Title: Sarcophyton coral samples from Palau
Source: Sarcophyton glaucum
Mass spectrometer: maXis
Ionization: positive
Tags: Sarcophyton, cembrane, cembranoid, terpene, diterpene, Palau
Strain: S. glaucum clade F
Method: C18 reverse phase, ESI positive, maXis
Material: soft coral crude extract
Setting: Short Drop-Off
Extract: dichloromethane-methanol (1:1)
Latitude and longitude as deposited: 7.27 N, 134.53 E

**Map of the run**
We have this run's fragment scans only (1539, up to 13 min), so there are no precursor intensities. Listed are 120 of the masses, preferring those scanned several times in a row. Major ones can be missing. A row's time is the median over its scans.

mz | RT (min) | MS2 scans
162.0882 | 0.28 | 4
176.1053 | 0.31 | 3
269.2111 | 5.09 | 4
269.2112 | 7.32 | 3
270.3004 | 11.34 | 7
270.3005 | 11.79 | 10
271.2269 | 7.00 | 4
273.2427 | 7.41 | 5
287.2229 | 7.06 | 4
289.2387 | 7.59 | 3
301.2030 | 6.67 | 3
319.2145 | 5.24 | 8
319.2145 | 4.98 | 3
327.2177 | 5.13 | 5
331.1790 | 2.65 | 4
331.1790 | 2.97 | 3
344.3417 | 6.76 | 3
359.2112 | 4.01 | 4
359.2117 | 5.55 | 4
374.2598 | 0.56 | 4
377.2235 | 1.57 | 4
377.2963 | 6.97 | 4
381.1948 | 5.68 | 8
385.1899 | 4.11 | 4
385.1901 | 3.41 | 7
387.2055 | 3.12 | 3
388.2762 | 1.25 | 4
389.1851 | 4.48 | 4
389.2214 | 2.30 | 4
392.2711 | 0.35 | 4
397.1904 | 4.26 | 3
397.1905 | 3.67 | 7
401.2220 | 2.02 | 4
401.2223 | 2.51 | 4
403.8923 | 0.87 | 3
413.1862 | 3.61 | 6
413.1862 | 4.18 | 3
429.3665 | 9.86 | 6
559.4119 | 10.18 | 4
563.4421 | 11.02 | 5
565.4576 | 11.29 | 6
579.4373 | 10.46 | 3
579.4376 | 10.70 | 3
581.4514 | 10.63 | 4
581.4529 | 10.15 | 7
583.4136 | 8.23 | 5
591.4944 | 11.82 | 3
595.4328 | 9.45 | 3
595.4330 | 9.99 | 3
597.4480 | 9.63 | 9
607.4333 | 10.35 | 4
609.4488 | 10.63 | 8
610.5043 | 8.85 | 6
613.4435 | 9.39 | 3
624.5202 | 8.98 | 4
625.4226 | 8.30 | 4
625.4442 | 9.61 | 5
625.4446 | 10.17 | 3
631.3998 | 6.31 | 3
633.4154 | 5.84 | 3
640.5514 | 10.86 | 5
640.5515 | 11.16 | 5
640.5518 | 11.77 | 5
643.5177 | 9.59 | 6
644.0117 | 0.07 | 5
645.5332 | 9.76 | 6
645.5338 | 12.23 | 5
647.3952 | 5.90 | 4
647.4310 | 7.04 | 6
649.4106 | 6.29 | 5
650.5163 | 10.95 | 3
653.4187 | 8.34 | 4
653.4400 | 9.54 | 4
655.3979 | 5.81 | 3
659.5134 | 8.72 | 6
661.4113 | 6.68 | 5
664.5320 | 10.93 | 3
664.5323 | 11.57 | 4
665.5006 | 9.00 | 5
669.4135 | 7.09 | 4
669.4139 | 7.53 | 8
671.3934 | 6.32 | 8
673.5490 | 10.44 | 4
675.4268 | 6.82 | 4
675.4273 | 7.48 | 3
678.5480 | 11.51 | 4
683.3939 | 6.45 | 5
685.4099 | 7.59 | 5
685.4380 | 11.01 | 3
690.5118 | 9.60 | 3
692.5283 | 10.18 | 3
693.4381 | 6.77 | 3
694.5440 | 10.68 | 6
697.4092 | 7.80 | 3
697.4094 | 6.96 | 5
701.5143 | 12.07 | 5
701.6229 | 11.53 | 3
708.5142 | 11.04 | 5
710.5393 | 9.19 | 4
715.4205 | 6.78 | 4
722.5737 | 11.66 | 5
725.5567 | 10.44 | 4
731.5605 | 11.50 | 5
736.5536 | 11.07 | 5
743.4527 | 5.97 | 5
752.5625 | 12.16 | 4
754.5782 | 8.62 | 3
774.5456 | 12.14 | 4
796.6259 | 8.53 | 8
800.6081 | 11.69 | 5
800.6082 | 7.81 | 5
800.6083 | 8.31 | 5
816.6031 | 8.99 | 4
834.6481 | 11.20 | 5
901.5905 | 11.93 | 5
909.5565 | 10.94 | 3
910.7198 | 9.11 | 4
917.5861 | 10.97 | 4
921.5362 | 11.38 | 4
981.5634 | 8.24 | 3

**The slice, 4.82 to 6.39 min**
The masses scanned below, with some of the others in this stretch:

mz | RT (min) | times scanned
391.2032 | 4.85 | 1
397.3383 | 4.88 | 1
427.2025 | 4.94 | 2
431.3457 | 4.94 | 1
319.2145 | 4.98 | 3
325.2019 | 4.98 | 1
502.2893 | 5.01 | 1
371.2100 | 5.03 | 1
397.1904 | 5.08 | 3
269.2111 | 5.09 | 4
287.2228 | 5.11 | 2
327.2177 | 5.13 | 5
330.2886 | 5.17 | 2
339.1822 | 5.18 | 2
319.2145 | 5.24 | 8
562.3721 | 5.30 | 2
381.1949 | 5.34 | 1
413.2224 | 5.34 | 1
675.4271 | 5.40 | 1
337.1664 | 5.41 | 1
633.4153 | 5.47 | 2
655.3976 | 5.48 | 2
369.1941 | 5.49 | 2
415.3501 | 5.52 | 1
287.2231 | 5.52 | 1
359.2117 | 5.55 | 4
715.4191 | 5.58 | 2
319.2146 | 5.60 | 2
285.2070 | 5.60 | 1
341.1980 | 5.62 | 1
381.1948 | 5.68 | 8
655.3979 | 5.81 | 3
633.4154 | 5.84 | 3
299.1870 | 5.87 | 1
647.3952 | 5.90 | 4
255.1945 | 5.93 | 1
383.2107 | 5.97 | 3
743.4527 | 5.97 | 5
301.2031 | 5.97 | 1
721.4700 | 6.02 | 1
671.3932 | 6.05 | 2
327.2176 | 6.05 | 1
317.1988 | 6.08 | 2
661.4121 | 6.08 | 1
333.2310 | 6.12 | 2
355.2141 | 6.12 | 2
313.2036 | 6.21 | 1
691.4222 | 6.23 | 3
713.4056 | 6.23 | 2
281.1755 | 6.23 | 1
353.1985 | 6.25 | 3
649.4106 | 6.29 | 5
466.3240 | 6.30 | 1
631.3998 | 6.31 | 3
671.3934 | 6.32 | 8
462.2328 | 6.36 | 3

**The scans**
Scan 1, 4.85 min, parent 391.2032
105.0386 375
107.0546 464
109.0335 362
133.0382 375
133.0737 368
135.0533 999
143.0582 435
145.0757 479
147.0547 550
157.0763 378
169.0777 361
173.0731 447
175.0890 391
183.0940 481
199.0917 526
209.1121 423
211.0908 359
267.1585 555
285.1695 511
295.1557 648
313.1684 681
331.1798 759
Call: Small ions: 157.0763 C10H9N2+, 145.0757 C9H9N2+.

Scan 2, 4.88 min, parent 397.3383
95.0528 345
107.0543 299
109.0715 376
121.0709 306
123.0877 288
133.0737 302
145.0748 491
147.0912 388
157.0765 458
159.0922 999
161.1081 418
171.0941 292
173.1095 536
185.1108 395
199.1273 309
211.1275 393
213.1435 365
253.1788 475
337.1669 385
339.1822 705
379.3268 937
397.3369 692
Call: Mass differences fit H2O to 379.3268. Small ions: 157.0765 C10H9N2+.

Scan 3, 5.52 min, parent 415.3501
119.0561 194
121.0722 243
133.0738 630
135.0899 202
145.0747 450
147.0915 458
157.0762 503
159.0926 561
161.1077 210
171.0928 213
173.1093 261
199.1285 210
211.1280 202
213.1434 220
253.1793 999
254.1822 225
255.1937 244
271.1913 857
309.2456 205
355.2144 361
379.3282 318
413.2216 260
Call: Mass differences fit 2 H2O to 379.3282. Small ions: 161.1077 C10H13N2+, 157.0762 C10H9N2+.

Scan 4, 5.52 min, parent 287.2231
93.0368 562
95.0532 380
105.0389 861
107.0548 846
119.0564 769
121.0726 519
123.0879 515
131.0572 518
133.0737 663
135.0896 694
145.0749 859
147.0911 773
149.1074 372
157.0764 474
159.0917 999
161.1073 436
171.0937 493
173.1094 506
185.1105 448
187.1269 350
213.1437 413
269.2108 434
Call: Mass differences fit H2O to 269.2108. Small ions: 161.1073 C10H13N2+, 157.0764 C10H9N2+, 149.1074 C9H13N2+.

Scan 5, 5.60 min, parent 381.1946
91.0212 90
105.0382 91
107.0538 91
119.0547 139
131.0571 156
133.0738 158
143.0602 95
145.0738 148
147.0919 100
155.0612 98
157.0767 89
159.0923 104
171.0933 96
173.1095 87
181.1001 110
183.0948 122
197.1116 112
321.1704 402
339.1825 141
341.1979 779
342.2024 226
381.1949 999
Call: Tentative composition C19H22FN8+. This scan alone may not settle the call. Much of the strong signal is not assigned to this ion.

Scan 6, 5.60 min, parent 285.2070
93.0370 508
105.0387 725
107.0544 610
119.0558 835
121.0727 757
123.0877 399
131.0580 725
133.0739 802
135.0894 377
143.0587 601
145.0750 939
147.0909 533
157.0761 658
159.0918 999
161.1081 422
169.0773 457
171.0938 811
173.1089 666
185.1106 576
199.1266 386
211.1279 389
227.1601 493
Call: Small ions: 157.0761 C10H9N2+.

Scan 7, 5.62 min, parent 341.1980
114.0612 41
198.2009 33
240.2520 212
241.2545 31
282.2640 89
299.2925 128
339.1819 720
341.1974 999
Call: Tentative composition C18H29O6+. May be an in-source fragment.

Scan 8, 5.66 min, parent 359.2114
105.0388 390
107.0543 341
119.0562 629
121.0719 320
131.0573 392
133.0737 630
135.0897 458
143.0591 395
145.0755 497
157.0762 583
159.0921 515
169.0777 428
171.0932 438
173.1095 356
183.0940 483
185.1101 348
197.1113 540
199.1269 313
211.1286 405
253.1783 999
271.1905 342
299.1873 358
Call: Small ions: 157.0762 C10H9N2+, 145.0755 C9H9N2+.

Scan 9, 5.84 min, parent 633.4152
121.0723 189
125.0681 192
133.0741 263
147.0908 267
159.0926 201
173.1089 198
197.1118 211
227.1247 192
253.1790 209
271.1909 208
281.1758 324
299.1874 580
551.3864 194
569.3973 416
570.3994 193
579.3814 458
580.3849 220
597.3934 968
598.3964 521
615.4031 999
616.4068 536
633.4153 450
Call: Mass differences fit H2O to 615.4031, 2 H2O to 597.3934, 3 H2O to 579.3814, CH2O2 + H2O to 569.3973. Tentative composition C40H57O6+. Another ion of the same compound would help confirm this.

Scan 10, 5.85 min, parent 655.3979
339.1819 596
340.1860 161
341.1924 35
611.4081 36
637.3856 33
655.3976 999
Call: Fragments: 637.3856 C40H54NaO5+, 611.4081 C39H56NaO4+, 341.1924 C16H30NaO6+. Ion C40H56NaO6+, likely [M+Na]+ of C40H56O6; structure open.

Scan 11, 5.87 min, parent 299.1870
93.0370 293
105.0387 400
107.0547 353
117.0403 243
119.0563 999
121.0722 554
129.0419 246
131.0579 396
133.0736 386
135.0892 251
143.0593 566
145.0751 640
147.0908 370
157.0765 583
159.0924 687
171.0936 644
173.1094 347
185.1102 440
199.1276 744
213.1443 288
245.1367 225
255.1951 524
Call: Small ions: 157.0765 C10H9N2+.

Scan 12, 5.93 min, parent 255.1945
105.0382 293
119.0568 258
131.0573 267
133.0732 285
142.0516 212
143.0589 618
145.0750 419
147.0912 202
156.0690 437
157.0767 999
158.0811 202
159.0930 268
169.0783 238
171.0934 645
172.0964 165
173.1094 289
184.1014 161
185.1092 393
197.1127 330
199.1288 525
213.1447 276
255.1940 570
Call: Unknown.

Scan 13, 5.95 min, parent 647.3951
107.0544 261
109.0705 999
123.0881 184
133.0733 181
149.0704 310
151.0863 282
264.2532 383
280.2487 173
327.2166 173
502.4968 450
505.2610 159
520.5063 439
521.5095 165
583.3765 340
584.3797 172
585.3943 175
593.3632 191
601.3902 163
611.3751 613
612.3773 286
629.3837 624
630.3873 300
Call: Mass differences fit H2O to 629.3837, 3 H2O to 593.3632, CH2O2 + H2O to 583.3765. Small ions: 151.0863 C8H11N2O+.

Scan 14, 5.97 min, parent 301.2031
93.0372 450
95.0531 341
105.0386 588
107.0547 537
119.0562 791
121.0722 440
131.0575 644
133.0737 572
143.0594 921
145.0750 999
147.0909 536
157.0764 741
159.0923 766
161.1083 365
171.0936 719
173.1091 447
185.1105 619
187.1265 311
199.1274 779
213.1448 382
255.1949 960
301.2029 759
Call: Small ions: 157.0764 C10H9N2+.

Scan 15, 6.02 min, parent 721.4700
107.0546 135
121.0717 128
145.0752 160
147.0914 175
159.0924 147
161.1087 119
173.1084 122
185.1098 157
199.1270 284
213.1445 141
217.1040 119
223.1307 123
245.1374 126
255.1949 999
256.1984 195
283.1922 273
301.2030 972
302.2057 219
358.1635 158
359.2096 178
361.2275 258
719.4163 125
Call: Unassigned.

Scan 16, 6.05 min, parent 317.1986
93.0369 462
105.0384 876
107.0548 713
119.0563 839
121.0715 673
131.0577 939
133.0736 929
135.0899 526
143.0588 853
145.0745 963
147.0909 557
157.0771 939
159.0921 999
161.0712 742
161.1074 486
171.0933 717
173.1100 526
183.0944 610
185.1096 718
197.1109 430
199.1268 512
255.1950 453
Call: Small ions: 161.1074 C10H13N2+.

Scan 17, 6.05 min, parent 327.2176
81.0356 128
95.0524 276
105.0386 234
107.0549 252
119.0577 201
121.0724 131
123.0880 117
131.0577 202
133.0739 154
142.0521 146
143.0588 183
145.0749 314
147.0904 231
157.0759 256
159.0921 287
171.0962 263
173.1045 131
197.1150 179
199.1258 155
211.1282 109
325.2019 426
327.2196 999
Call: Small ions: 157.0759 C10H9N2+.

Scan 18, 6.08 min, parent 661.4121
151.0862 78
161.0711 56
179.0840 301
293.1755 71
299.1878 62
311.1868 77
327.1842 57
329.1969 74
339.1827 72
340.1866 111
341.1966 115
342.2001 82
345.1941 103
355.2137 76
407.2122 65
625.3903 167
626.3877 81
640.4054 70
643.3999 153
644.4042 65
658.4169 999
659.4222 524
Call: Mass differences fit H2O to 643.3999, 2 H2O to 625.3903. Small ions: 151.0862 C8H11N2O+.

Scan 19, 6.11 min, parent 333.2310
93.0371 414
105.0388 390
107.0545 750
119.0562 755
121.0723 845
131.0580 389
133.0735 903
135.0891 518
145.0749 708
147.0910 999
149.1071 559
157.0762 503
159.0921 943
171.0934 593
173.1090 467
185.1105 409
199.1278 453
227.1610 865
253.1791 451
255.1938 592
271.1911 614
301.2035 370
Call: Mass differences fit CH4O to 301.2035. Small ions: 157.0762 C10H9N2+, 149.1071 C9H13N2+.

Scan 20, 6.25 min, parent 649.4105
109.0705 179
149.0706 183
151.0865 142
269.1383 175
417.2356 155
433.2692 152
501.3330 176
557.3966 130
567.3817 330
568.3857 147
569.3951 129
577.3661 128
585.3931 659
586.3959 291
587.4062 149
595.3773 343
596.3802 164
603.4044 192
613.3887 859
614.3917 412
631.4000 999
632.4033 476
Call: Mass differences fit H2O to 631.4000, 2 H2O to 613.3887, 3 H2O to 595.3773, CH2O2 + H2O to 585.3931. Fragment formulas: 631.4000 C40H55O6+, 613.3887 C40H53O5+, 585.3931 C39H53O4+. Tentative composition C40H57O7+. Confidence 0.76.

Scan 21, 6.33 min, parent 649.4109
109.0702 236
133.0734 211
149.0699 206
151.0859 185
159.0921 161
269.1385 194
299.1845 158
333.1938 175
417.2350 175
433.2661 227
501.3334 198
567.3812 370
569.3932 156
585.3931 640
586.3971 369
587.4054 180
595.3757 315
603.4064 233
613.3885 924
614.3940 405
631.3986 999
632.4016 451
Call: Mass differences fit H2O to 631.3986, 2 H2O to 613.3885, CH2O2 + H2O to 585.3931. Fragments: 631.3986 C40H55O6+, 613.3885 C40H53O5+, 585.3931 C39H53O4+. Tentative composition C40H57O7+.

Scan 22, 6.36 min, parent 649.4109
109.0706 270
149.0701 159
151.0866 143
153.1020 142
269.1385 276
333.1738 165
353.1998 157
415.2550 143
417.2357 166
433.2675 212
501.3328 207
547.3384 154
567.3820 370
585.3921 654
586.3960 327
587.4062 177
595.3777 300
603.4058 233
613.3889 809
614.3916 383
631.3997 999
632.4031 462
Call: Mass differences fit H2O to 631.3997, 2 H2O to 613.3889, 3 H2O to 595.3777, CH2O2 + H2O to 585.3921. Fragments: 631.3997 C40H55O6+, 613.3889 C40H53O5+, 595.3777 C40H51O4+, 585.3921 C39H53O4+, 567.3820 C39H51O3+, 269.1385 C14H21O5+. Tentative composition C40H57O7+.

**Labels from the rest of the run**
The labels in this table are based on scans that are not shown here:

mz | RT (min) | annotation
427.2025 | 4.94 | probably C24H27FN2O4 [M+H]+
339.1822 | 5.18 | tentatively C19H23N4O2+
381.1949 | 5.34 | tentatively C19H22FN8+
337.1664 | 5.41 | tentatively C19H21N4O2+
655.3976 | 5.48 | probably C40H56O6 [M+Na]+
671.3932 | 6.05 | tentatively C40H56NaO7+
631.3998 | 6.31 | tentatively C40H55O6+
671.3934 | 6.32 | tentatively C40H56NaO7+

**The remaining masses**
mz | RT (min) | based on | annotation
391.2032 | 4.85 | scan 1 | unknown
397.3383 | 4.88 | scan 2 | unknown
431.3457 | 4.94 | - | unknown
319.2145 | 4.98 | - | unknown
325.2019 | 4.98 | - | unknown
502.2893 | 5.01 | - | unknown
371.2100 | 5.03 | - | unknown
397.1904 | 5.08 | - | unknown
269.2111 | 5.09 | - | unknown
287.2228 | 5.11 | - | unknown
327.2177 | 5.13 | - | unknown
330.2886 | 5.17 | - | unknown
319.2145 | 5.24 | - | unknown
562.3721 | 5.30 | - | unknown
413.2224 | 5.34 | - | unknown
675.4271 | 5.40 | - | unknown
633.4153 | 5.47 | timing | probably [M+H]+ of the molecule that gives 655.3976 (C40H56O6)
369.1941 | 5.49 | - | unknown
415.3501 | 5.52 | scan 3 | unknown
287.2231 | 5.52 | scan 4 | unknown
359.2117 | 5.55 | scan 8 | unknown
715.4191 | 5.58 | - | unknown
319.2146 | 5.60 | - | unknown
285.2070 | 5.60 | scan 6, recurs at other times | unknown (perhaps background, or a peak's tail)
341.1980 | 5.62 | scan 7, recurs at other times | tentatively C18H29O6+ (perhaps background, or a peak's tail)
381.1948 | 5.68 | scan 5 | tentatively C19H22FN8+ (the spectrum may be mixed)
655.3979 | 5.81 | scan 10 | probably C40H56O6 [M+Na]+
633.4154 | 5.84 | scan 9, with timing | probably [M+H]+ of the molecule that gives 655.3979 (C40H56O6)
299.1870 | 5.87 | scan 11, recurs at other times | unknown (perhaps background, or a peak's tail)
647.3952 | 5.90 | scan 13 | unknown
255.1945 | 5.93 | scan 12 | unknown
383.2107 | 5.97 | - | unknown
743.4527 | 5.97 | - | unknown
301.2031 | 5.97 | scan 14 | unknown
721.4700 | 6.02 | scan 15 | unknown
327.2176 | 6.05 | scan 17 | unknown
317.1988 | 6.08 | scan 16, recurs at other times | unknown (perhaps background, or a peak's tail)
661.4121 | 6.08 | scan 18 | unknown
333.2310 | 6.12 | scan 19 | unknown
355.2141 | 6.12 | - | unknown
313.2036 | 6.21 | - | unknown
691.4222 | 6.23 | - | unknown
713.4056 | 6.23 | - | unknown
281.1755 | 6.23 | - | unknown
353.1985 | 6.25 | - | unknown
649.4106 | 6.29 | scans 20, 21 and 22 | tentatively C40H57O7+
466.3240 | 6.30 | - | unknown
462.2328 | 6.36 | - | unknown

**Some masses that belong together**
- At 5.48 min, 2 masses probably come from one molecule, C40H56O6: 655.3976 [M+Na]+ and 633.4153 [M+H]+.
- At 5.81 min, 2 masses probably come from one molecule, C40H56O6: 655.3979 [M+Na]+ and 633.4154 [M+H]+.